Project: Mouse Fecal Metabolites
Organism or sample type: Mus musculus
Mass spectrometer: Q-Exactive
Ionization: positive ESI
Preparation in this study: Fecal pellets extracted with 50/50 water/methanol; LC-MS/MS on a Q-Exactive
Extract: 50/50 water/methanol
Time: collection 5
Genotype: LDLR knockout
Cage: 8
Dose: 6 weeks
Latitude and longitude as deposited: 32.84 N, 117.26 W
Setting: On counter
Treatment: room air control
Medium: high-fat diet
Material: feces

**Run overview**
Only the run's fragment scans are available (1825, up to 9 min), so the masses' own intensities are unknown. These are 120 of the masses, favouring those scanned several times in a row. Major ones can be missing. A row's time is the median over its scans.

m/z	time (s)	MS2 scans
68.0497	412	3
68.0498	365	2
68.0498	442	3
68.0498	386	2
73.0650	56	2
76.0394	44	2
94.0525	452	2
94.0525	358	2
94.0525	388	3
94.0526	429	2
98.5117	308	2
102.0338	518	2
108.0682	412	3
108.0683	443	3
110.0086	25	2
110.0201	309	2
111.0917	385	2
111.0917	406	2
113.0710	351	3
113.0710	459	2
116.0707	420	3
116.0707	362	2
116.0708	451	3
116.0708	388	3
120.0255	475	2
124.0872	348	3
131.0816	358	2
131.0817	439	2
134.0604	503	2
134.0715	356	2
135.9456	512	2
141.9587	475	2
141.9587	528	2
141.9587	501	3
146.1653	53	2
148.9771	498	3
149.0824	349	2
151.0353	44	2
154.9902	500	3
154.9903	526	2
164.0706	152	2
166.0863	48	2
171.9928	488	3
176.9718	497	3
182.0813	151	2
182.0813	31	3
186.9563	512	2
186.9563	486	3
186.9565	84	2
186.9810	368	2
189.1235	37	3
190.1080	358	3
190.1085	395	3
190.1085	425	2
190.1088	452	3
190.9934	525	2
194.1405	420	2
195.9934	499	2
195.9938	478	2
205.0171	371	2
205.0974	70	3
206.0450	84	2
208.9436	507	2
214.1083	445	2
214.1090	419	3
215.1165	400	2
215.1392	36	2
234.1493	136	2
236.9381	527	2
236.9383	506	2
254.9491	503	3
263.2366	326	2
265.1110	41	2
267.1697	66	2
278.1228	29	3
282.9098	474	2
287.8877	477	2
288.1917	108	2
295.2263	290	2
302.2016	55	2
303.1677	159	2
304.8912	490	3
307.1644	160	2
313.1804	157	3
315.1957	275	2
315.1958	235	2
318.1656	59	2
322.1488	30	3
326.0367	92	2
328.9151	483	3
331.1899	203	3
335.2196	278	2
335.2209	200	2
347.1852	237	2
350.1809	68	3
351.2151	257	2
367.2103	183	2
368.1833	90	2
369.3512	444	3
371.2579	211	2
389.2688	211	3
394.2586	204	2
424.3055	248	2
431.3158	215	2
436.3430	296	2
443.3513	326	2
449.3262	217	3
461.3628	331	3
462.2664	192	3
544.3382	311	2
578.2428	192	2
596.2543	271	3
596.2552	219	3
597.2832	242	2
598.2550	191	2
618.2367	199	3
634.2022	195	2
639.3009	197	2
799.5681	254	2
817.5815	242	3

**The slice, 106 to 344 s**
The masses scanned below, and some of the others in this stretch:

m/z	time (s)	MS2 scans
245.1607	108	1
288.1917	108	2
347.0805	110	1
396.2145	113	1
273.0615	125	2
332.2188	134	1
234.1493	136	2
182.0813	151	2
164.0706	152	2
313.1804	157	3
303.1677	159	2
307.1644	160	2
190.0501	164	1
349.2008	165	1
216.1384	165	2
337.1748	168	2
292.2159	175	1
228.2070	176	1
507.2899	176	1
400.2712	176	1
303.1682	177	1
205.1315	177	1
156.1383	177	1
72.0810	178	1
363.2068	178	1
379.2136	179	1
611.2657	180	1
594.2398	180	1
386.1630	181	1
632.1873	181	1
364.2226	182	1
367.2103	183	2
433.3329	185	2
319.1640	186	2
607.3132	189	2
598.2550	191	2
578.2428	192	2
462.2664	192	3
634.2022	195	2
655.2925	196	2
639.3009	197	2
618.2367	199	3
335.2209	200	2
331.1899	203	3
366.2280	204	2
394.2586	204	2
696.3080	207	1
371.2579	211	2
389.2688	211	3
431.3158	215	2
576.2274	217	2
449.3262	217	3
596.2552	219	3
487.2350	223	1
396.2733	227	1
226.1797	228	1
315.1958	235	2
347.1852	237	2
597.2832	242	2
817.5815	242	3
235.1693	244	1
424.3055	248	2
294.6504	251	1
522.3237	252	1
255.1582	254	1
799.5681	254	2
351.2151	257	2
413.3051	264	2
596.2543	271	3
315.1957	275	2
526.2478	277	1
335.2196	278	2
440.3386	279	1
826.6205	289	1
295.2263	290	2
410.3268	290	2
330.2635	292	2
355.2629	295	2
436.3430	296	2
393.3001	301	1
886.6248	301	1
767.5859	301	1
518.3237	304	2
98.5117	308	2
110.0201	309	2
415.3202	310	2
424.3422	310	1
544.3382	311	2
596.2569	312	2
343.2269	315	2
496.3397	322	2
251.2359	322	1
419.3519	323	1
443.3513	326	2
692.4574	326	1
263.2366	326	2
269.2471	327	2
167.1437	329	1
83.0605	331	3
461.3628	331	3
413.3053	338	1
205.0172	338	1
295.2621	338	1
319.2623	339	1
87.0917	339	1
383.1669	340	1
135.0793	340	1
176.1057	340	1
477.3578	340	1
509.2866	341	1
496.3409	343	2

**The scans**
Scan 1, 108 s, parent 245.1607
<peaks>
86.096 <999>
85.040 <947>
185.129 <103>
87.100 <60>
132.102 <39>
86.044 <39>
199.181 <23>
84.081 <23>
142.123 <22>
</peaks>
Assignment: Candidate ion formulas, none certain: C10H21N4O3+, score 0.61. The first would be C10H20N4O3 as [M+H]+. Assuming C10H21N4O3+: fragments: 185.129 C9H17N2O2+, 86.096 C5H12N+, 85.040 C3H5N2O+.

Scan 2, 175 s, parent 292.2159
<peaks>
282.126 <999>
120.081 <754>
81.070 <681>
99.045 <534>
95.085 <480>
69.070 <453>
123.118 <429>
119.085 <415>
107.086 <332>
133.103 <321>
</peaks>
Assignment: By mass alone: 81.070 C6H9+, 69.070 C5H9+.

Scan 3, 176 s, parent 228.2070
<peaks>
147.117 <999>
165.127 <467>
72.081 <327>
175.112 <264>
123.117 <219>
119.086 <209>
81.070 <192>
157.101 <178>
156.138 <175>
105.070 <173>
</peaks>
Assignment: Best ion formula, uncertain: C12H26N3O+. The call may need more than this one scan.

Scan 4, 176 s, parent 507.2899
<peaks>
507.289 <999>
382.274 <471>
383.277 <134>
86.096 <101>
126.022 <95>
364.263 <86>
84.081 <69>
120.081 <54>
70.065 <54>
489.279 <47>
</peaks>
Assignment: Losses from the precursor: H2O to 489.279. By mass alone: 120.081 C8H10N+, 86.096 C5H12N+, 84.081 C5H10N+, 70.065 C4H8N+.

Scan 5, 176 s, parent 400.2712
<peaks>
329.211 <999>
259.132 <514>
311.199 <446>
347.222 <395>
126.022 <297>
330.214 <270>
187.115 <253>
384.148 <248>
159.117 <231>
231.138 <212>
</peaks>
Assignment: C21H38NO6+; most likely C21H34O6 as [M+NH4]+. No structure assigned. A better scan would help confirm this. Estimated probability 0.77.
Peak formulas, by exact mass:
  m/z 159.117 C12H15+
  m/z 311.199 C21H27O2+
  m/z 329.211 C21H29O3+
  m/z 347.222 C21H31O4+

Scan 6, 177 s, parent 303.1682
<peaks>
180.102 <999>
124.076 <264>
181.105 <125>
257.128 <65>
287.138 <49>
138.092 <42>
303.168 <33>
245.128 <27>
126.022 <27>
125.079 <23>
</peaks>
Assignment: Best ion formula, uncertain: C17H23N2O3+. Estimated probability 0.53.
Peak formulas, by exact mass:
  m/z 124.076 C7H10NO+
  m/z 138.092 C8H12NO+
  m/z 180.102 C10H14NO2+
  m/z 257.128 C15H17N2O2+
  m/z 287.138 C16H19N2O3+
  m/z 303.168 precursor

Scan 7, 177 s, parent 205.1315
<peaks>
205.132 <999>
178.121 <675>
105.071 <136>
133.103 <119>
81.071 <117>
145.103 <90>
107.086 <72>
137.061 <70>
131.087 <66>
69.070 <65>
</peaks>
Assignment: Best ion formula, uncertain: C10H18N2NaO+. A better scan would help confirm this. Estimated probability 0.83.
Peak formulas, by exact mass:
  m/z 69.070 C5H9+
  m/z 81.071 C6H9+
  m/z 105.071 C8H9+
  m/z 107.086 C8H11+
  m/z 131.087 C10H11+
  m/z 178.121 C9H17NNaO+
  m/z 205.132 precursor

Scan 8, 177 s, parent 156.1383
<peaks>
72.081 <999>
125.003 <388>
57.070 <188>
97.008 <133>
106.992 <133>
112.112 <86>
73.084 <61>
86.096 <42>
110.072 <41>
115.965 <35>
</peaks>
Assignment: C9H18NO+; most likely C9H17NO as [M+H]+. No structure assigned. Estimated probability 0.80.
Peak formulas, by exact mass:
  m/z 57.070 C4H9+
  m/z 72.081 C4H10N+
  m/z 86.096 C5H12N+
  m/z 112.112 C7H14N+

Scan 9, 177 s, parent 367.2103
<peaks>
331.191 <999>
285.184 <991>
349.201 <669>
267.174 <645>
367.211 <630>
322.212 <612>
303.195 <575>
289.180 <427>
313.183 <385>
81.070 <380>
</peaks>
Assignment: C20H31O6+; most likely C20H30O6 as [M+H]+. No structure assigned. Estimated probability 0.83.
Peak formulas, by exact mass:
  m/z 81.070 C6H9+
  m/z 267.174 C19H23O+
  m/z 285.184 C19H25O2+
  m/z 289.180 C18H25O3+
  m/z 303.195 C19H27O3+
  m/z 322.212 C19H30O4+•
  m/z 331.191 C20H27O4+
  m/z 349.201 C20H29O5+
  m/z 367.211 precursor

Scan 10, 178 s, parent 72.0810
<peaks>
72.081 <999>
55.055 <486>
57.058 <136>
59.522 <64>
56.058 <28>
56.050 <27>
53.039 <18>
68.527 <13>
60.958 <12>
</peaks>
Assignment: The ion is C4H10N+. Estimated probability 1.00.
Peak formulas, by exact mass:
  m/z 55.055 C4H7+
  m/z 56.050 C3H6N+
  m/z 72.081 precursor

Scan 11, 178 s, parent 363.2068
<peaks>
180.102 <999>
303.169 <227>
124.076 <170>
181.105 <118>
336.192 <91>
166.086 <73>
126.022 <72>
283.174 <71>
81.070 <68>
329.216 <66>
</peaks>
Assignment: Best ion formula, uncertain: C23H27N2O2+. Estimated probability 0.54.
Ranked candidates for C23H26N2O2 [M+H]+:
  COc1cccc(C2CNC3(CCCC3)c3[nH]c4ccccc4c32)c1OC: 0.10
  O=C1CC(C(=O)Nc2ccccc2Cc2ccccc2)C2CCCCC2N1: 0.08
  COc1cc(CCNCc2ccccc2-c2ccccc2)c(OC)cc1N (in silico): 0.08
  none of these: 0.74
Peak formulas, by exact mass:
  m/z 81.070 C6H9+
  m/z 124.076 C7H10NO+
  m/z 166.086 C9H12NO2+
  m/z 180.102 C10H14NO2+

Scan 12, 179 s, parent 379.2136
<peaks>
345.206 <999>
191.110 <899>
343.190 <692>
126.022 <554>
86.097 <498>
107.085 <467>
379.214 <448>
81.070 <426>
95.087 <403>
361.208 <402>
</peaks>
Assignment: By mass alone: 107.085 C8H11+, 95.087 C7H11+, 86.097 C5H12N+, 81.070 C6H9+.

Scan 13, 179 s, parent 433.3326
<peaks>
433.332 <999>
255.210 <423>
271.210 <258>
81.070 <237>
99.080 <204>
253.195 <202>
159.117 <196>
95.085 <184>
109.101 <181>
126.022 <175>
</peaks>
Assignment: By mass alone: 159.117 C12H15+, 109.101 C8H13+, 95.085 C7H11+, 81.070 C6H9+.

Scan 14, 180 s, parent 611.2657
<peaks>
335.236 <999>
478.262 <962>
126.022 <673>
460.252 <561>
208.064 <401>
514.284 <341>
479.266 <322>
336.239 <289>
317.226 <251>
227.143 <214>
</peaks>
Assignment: C26H47N2O10S2+; most likely C26H43NO10S2 as [M+NH4]+. No structure assigned. Estimated probability 0.84. Likely class: Steroids and steroid derivatives.
Peak formulas, by exact mass:
  m/z 126.022 C2H8NO3S+
  m/z 208.064 C7H14NO4S+
  m/z 227.143 C16H19O+
  m/z 514.284 C26H44NO7S+

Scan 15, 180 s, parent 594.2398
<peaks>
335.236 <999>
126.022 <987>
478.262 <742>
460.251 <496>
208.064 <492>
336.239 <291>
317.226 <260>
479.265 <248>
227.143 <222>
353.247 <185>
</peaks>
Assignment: Comes out with scan 14, and the two masses fit one molecule, C26H43NO10S2, as [M+NH4]+ there and [M+H]+ here. So this ion is probably C26H44NO10S2+.
Ranked candidates for C26H43NO10S2 [M+H]+:
  CC(CCC(=O)NCCS(=O)(=O)O)C1CCC2C3C(=O)CC4CC(OS(=O)(=O)O)CCC4(C)C3CC(O)C12C (in silico): 0.04
  CC(CCC(=O)NCCS(=O)(=O)O)C1CCC2C3C(OS(=O)(=O)O)CC4CC(=O)CCC4(C)C3CC(O)C12C (in silico): 0.03
  CC(CCC(=O)NCCS(=O)(=O)O)C1CCC2C3C(O)CC4CC(=O)CCC4(C)C3CC(OS(=O)(=O)O)C12C (in silico): 0.03
  none of these: 0.90
Peak formulas, by exact mass:
  m/z 126.022 C2H8NO3S+
  m/z 208.064 C7H14NO4S+
  m/z 227.143 C16H19O+
  m/z 317.226 C24H29+
  m/z 335.236 C24H31O+
  m/z 353.247 C24H33O2+
  m/z 460.251 C22H38NO9+

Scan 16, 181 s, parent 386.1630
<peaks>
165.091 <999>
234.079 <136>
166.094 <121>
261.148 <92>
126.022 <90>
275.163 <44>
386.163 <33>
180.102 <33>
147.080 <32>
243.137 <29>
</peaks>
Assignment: [M+H]+ of C18H27NO6S; best candidate, uncertain: alpha-CEHC taurine, Cc1c(C)c2c(c(C)c1O)CCC(C)(CCC(=O)NCCS(=O)(=O)O)O2. Estimated probability 0.68.
Ranked candidates for C18H27NO6S [M+H]+:
  alpha-CEHC taurine, Cc1c(C)c2c(c(C)c1O)CCC(C)(CCC(=O)NCCS(=O)(=O)O)O2: 0.68
  none of these: 0.32
Peak formulas, by exact mass:
  m/z 126.022 C2H8NO3S+
  m/z 165.091 C10H13O2+
  m/z 234.079 C9H16NO4S+
  m/z 261.148 C16H21O3+
  m/z 275.163 C17H23O3+
  m/z 386.163 precursor

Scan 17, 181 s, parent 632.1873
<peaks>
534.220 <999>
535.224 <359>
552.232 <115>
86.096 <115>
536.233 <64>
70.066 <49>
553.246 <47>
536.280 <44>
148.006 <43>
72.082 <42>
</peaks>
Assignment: Losses from the precursor: SO3 to 552.232. By mass alone: 86.096 C5H12N+.

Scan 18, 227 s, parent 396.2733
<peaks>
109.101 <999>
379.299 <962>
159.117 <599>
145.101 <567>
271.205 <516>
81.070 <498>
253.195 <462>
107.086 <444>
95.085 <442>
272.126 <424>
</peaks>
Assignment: C22H38NO5+; most likely C22H34O5 as [M+NH4]+. No structure assigned. Estimated probability 0.84.
Ranked candidates for C22H34O5 [M+NH4]+:
  Pleuromutilin, C=CC1(C)CC(OC(=O)CO)C2(C)C(C)CCC3(CCC(=O)C32)C(C)C1O: 0.20
  COCOC1C(=O)C2CCC13CCC1C(C)(C(=O)OC)CCCC1(C)C3C2: 0.07
  COC1OC(OC)C2=C1CCC1C2(C)CCC2C(C)(C(=O)O)CCCC21C: 0.05
  C=C1CCC2C(C)(C(=O)O)CCCC2(C)C1CCC1=CC(OC)OC1OC: 0.03
  none of these: 0.65
Peak formulas, by exact mass:
  m/z 81.070 C6H9+
  m/z 95.085 C7H11+
  m/z 107.086 C8H11+
  m/z 109.101 C8H13+
  m/z 145.101 C11H13+
  m/z 159.117 C12H15+
  m/z 253.195 C19H25+
  m/z 271.205 C19H27O+

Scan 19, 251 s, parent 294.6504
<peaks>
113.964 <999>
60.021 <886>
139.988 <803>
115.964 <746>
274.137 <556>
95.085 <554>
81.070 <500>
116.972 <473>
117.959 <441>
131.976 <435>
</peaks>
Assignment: By mass alone: 81.070 C6H9+.

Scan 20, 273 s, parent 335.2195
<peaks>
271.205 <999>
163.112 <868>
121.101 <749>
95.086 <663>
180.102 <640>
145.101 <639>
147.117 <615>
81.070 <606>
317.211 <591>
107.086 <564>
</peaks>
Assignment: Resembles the [M+H-2H2O]+ spectrum of FA 18:2;O3 (m/z 293.2111); the precursor differs by +C2H2O. That gives C20H31O4+. The link is tentative.
Peak formulas, by exact mass:
  m/z 81.070 C6H9+
  m/z 95.086 C7H11+
  m/z 107.086 C8H11+
  m/z 121.101 C9H13+
  m/z 145.101 C11H13+
  m/z 147.117 C11H15+
  m/z 163.112 C11H15O+
  m/z 271.205 C19H27O+
  m/z 317.211 C20H29O3+

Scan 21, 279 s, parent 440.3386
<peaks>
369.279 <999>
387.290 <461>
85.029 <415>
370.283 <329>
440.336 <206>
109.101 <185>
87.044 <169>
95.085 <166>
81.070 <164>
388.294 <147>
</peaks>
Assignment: acylcarnitine; CAR 18:2;O; C25H45NO5; [M+H]+.
Peak formulas, by exact mass:
  m/z 81.070 C6H9+
  m/z 85.029 C4H5O2+
  m/z 87.044 C4H7O2+
  m/z 95.085 C7H11+
  m/z 109.101 C8H13+
  m/z 369.279 C25H37O2+
  m/z 387.290 C25H39O3+
  m/z 440.336 precursor

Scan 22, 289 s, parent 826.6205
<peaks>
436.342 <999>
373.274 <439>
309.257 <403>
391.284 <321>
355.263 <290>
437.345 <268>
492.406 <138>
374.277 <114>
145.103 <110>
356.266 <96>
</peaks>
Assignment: The ion is C50H84NO8+. This ion alone may not settle the call. Estimated probability 0.93.
Peak formulas, by exact mass:
  m/z 309.257 C23H33+
  m/z 355.263 C24H35O2+
  m/z 373.274 C24H37O3+
  m/z 391.284 C24H39O4+
  m/z 436.342 C26H46NO4+
  m/z 492.406 C30H54NO4+

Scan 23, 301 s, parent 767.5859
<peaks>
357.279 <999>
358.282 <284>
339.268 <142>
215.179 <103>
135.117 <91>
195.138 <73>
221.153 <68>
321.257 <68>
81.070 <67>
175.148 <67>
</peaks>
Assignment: The ion is C48H79O7+. This ion alone may not settle the call. Estimated probability 0.90.
Peak formulas, by exact mass:
  m/z 81.070 C6H9+
  m/z 135.117 C10H15+
  m/z 175.148 C13H19+
  m/z 195.138 C12H19O2+
  m/z 215.179 C16H23+
  m/z 221.153 C14H21O2+
  m/z 321.257 C24H33+
  m/z 339.268 C24H35O+
  m/z 357.279 C24H37O2+

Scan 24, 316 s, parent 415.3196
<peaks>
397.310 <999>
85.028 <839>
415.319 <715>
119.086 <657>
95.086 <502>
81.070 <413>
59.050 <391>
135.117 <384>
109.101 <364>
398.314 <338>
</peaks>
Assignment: Level 3: related to the [M+H-H2O]+ ion of cholestan-6-oxo-3,5-diol (LMST01010126), CC(C)CCCC(C)C1CCC2C3CC(=O)C4(O)CC(O)CCC4(C)C3CCC12C, with +O -H2 (+13.9793 Da). Ion formula C27H43O3+. The link is tentative.
Peak formulas, by exact mass:
  m/z 81.070 C6H9+
  m/z 95.086 C7H11+
  m/z 109.101 C8H13+
  m/z 119.086 C9H11+
  m/z 135.117 C10H15+
  m/z 397.310 C27H41O2+
  m/z 415.319 precursor

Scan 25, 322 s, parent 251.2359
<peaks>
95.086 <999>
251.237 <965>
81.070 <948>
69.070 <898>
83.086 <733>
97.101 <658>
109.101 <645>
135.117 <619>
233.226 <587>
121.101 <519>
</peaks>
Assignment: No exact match. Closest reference: FA 16:1 ([M+H-H2O]+ 237.2213), shifted by +14.0157 (+CH2). Ion formula C17H31O+. Reads as one more CH2 (methylated form or homolog).
Peak formulas, by exact mass:
  m/z 69.070 C5H9+
  m/z 81.070 C6H9+
  m/z 83.086 C6H11+
  m/z 95.086 C7H11+
  m/z 97.101 C7H13+
  m/z 109.101 C8H13+
  m/z 121.101 C9H13+
  m/z 135.117 C10H15+
  m/z 233.226 C17H29+
  m/z 251.237 precursor

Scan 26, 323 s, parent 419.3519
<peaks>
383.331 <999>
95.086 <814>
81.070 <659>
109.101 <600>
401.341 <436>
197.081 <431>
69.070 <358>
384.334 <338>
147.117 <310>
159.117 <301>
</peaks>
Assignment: The ion is C27H47O3+. Estimated probability 1.00. Likely class: Steroids and steroid derivatives.
Peak formulas, by exact mass:
  m/z 69.070 C5H9+
  m/z 81.070 C6H9+
  m/z 95.086 C7H11+
  m/z 109.101 C8H13+
  m/z 147.117 C11H15+
  m/z 159.117 C12H15+
  m/z 383.331 C27H43O+
  m/z 401.341 C27H45O2+

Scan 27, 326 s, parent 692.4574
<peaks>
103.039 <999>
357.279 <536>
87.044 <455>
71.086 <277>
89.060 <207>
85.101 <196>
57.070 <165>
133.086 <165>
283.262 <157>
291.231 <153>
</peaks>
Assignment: C35H66NO12+; most likely C35H62O12 as [M+NH4]+. No structure assigned. Estimated probability 0.98.
Ranked candidates for C35H62O12 [M+NH4]+:
  CCCCCCCCCc1ccc(OCCOCCOCCOCCOCCOCCOCCOCCOCCOCC(=O)O)cc1: 0.48
  CCC(C)CCC(CC)c1ccc(OCCOCCOCCOCCOCCOCCOCCOCCOCCOCC(=O)O)cc1: 0.07
  none of these: 0.45
Peak formulas, by exact mass:
  m/z 57.070 C4H9+
  m/z 71.086 C5H11+
  m/z 85.101 C6H13+
  m/z 87.044 C4H7O2+
  m/z 89.060 C4H9O2+
  m/z 103.039 C4H7O3+
  m/z 133.086 C6H13O3+
  m/z 283.262 C18H35O2+
  m/z 291.231 C19H31O2+
  m/z 357.279 C24H37O2+

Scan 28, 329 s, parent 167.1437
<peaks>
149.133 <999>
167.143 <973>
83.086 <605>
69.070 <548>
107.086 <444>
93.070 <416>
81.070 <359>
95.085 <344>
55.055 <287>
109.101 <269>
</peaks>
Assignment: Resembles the [M+H-2H2O]+ spectrum of 12-Hydroxy lauric acid (O=C(O)CCCCCCCCCCCO, m/z 181.1587); the precursor differs by -CH2. That gives C11H19O+. Treat the relationship as a lead only.
Peak formulas, by exact mass:
  m/z 55.055 C4H7+
  m/z 69.070 C5H9+
  m/z 81.070 C6H9+
  m/z 83.086 C6H11+
  m/z 93.070 C7H9+
  m/z 95.085 C7H11+
  m/z 107.086 C8H11+
  m/z 109.101 C8H13+
  m/z 149.133 C11H17+
  m/z 167.143 precursor

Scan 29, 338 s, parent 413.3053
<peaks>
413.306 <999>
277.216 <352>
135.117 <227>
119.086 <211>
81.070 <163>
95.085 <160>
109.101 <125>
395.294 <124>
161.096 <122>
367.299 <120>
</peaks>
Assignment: Losses from the precursor: H2O to 395.294, CH2O2 to 367.299. By mass alone: 135.117 C10H15+, 119.086 C9H11+, 109.101 C8H13+, 95.085 C7H11+, 81.070 C6H9+.

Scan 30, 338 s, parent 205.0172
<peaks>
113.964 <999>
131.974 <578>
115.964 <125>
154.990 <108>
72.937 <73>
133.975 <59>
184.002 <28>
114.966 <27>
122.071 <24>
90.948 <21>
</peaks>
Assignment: Reads as inorganic or metal-containing ion. Estimated probability 0.80.

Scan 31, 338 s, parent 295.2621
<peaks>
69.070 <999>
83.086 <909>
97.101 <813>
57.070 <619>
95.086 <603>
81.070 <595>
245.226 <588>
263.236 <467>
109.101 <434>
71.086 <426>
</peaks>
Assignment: Tentatively the lipid FA 18:1;O methyl ester (C19H36O3, [M+H-H2O]+). Estimated probability 0.66.
Peak formulas, by exact mass:
  m/z 57.070 C4H9+
  m/z 69.070 C5H9+
  m/z 71.086 C5H11+
  m/z 81.070 C6H9+
  m/z 83.086 C6H11+
  m/z 95.086 C7H11+
  m/z 97.101 C7H13+
  m/z 109.101 C8H13+
  m/z 245.226 C18H29+
  m/z 263.236 C18H31O+

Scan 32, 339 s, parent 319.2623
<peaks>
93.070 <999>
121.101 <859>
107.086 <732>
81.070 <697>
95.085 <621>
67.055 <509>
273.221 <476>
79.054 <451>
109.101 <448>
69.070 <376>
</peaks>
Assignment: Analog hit: FA 20:3;O | [M+H-H2O]+ | delta +14.0157 | +CH2. Ion formula C21H35O2+. Likely change: one more CH2 (methylated form or homolog). The formula is firmer than the structure.
Peak formulas, by exact mass:
  m/z 67.055 C5H7+
  m/z 69.070 C5H9+
  m/z 79.054 C6H7+
  m/z 81.070 C6H9+
  m/z 93.070 C7H9+
  m/z 95.085 C7H11+
  m/z 107.086 C8H11+
  m/z 109.101 C8H13+
  m/z 121.101 C9H13+

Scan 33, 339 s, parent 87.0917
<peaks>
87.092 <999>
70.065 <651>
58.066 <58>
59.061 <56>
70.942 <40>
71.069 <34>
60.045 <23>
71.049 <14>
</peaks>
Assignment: The ion is C4H11N2+. Estimated probability 1.00.
Peak formulas, by exact mass:
  m/z 58.066 C3H8N+
  m/z 59.061 C2H7N2+
  m/z 70.065 C4H8N+
  m/z 87.092 precursor

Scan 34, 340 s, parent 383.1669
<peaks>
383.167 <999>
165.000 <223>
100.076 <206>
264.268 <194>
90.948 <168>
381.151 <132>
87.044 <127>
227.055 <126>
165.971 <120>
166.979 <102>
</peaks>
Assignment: Likely iron adduct ion: FeC14H35N2O4S+. Estimated probability 0.77.

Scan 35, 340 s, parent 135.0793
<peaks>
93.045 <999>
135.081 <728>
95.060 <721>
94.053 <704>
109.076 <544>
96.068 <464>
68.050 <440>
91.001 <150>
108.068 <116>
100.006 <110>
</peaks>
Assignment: Best ion formula, uncertain: C9H11O+. A better scan would help confirm this. Much of the strong signal is not assigned to this ion.

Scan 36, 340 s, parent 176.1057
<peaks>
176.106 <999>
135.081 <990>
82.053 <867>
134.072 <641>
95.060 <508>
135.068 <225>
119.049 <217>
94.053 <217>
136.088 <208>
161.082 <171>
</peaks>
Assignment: Best ion formula, uncertain: C11H14NO+. The call may need more than this one scan. Estimated probability 0.56.
Peak formulas, by exact mass:
  m/z 119.049 C8H7O+
  m/z 134.072 C9H10O+•
  m/z 135.068 C8H9NO+•
  m/z 135.081 C9H11O+
  m/z 136.088 C9H12O+•
  m/z 176.106 precursor

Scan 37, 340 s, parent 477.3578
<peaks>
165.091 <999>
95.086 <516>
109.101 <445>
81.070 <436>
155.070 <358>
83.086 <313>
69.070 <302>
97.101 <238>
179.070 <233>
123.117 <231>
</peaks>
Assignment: The ion is C29H49O5+. This ion alone may not settle the call. Estimated probability 0.98.
Peak formulas, by exact mass:
  m/z 69.070 C5H9+
  m/z 81.070 C6H9+
  m/z 83.086 C6H11+
  m/z 95.086 C7H11+
  m/z 97.101 C7H13+
  m/z 109.101 C8H13+
  m/z 123.117 C9H15+
  m/z 155.070 C8H11O3+
  m/z 165.091 C10H13O2+
  m/z 179.070 C10H11O3+

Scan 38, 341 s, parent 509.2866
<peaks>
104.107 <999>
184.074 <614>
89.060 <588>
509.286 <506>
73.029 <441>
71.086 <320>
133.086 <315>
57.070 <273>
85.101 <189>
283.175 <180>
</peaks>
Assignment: By mass alone: 104.107 C5H14NO+, 89.060 C4H9O2+, 85.101 C6H13+, 73.029 C3H5O2+, 71.086 C5H11+, 57.070 C4H9+.

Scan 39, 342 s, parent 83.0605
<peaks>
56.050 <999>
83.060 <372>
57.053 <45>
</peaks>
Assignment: C4H7N2+; most likely C4H6N2 as [M+H]+. No structure assigned. Estimated probability 0.95.
Ranked candidates for C4H6N2 [M+H]+:
  Fomepizole, Cc1cn[nH]c1: 0.39
  4-methylimidazole, Cc1cnc[nH]1: 0.09
  none of these: 0.52
Peak formulas, by exact mass:
  m/z 56.050 C3H6N+
  m/z 83.060 precursor

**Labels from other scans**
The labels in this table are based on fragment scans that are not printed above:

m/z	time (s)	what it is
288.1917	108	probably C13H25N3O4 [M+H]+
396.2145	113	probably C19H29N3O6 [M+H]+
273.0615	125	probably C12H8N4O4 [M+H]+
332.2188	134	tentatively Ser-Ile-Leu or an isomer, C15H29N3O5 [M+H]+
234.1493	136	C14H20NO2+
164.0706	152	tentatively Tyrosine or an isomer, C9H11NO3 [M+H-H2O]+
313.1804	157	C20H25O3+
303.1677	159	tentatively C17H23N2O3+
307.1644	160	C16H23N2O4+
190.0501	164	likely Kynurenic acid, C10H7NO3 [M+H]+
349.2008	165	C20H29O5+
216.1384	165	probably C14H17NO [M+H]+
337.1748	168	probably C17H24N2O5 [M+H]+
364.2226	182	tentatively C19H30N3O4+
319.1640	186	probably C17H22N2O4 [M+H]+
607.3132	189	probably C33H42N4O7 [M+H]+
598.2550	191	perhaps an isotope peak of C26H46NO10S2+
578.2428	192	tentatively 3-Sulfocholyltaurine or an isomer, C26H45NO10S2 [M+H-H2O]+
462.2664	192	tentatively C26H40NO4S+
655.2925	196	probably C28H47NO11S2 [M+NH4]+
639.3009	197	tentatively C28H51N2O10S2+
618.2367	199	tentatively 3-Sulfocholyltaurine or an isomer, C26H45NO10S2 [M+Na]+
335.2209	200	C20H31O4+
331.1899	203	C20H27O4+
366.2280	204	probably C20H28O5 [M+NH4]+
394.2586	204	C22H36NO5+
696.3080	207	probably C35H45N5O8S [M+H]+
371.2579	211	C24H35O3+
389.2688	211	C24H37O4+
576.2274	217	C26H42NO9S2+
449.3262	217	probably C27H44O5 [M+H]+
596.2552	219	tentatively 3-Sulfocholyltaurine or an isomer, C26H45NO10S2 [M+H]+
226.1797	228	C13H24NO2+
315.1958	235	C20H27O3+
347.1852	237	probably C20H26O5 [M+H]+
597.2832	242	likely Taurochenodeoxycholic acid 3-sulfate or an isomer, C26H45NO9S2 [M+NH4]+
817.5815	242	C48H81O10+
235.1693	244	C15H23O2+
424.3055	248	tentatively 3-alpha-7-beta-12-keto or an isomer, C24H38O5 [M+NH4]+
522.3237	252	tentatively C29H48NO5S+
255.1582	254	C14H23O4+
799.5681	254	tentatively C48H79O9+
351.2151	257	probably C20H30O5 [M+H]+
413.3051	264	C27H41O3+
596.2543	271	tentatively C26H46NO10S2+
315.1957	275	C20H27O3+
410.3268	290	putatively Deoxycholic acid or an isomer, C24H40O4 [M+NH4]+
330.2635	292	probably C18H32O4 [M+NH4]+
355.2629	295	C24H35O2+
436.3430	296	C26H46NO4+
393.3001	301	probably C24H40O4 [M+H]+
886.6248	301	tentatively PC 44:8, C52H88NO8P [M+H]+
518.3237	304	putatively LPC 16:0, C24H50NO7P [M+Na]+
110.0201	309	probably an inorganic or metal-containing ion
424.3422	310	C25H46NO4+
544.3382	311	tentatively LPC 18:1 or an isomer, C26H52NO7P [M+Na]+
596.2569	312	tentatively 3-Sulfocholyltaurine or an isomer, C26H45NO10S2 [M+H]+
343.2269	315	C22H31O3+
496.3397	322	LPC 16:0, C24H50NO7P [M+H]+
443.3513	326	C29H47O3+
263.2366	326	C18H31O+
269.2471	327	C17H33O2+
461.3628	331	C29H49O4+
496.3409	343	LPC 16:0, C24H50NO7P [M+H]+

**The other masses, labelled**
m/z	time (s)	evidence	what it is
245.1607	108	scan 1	unknown
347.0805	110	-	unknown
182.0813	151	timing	probably [M+H]+ of the molecule that gives 164.0706 (tentatively Tyrosine or an isomer)
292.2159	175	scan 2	unknown
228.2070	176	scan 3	tentatively C12H26N3O+
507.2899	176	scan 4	unknown
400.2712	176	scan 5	probably C21H34O6 [M+NH4]+
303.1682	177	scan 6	tentatively C17H23N2O3+
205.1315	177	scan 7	tentatively C10H18N2NaO+
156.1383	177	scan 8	probably C9H17NO [M+H]+
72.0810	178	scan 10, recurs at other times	C4H10N+ (perhaps background, or a peak's tail)
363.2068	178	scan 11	tentatively C23H27N2O2+
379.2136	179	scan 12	unknown
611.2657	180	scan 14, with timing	probably [M+NH4]+ of the molecule that gives 594.2398 (C26H43NO10S2)
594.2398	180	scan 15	probably C26H43NO10S2 [M+H]+
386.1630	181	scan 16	tentatively alpha-CEHC taurine, C18H27NO6S [M+H]+
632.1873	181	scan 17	unknown
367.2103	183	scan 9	probably C20H30O6 [M+H]+
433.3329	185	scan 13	unknown
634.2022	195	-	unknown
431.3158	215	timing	probably [M+H-H2O]+ of the molecule that gives 449.3262 (C27H44O5)
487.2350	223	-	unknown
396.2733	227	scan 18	probably C22H34O5 [M+NH4]+
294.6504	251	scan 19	unknown
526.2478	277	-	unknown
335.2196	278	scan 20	C20H31O4+
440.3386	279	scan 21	CAR 18:2;O, C25H45NO5 [M+H]+
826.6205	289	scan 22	probably C50H84NO8+
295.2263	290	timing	probably [M+H-H2O]+ of the molecule that gives 330.2635 (C18H32O4)
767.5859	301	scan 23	probably C48H79O7+
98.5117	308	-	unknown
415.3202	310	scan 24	C27H43O3+
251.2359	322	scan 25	C17H31O+
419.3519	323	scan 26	C27H47O3+
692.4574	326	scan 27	probably C35H62O12 [M+NH4]+
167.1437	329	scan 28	C11H19O+
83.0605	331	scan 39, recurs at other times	probably C4H6N2 [M+H]+ (perhaps background, or a peak's tail)
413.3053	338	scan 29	unknown
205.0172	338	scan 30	probably an inorganic or metal-containing ion
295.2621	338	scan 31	tentatively FA 18:1;O methyl ester, C19H36O3 [M+H-H2O]+
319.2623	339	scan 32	C21H35O2+
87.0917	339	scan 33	C4H11N2+
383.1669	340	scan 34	probably an iron adduct ion
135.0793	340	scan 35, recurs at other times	tentatively C9H11O+ (the spectrum may be mixed) (perhaps background, or a peak's tail)
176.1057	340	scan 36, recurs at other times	tentatively C11H14NO+ (perhaps background, or a peak's tail)
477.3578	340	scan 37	probably C29H49O5+
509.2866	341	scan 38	unknown

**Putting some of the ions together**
- At 152 s, 2 masses probably come from one molecule, tentatively Tyrosine or an isomer (C9H11NO3): 164.0706 [M+H-H2O]+ and 182.0813 [M+H]+.
- At 180 s, 2 masses probably come from one molecule, C26H43NO10S2: 594.2398 [M+H]+ and 611.2657 [M+NH4]+.
- At 217 s, 2 masses probably come from one molecule, C27H44O5: 449.3262 [M+H]+ and 431.3158 [M+H-H2O]+.
- At 292 s, 2 masses probably come from one molecule, C18H32O4: 330.2635 [M+NH4]+ and 295.2263 [M+H-H2O]+.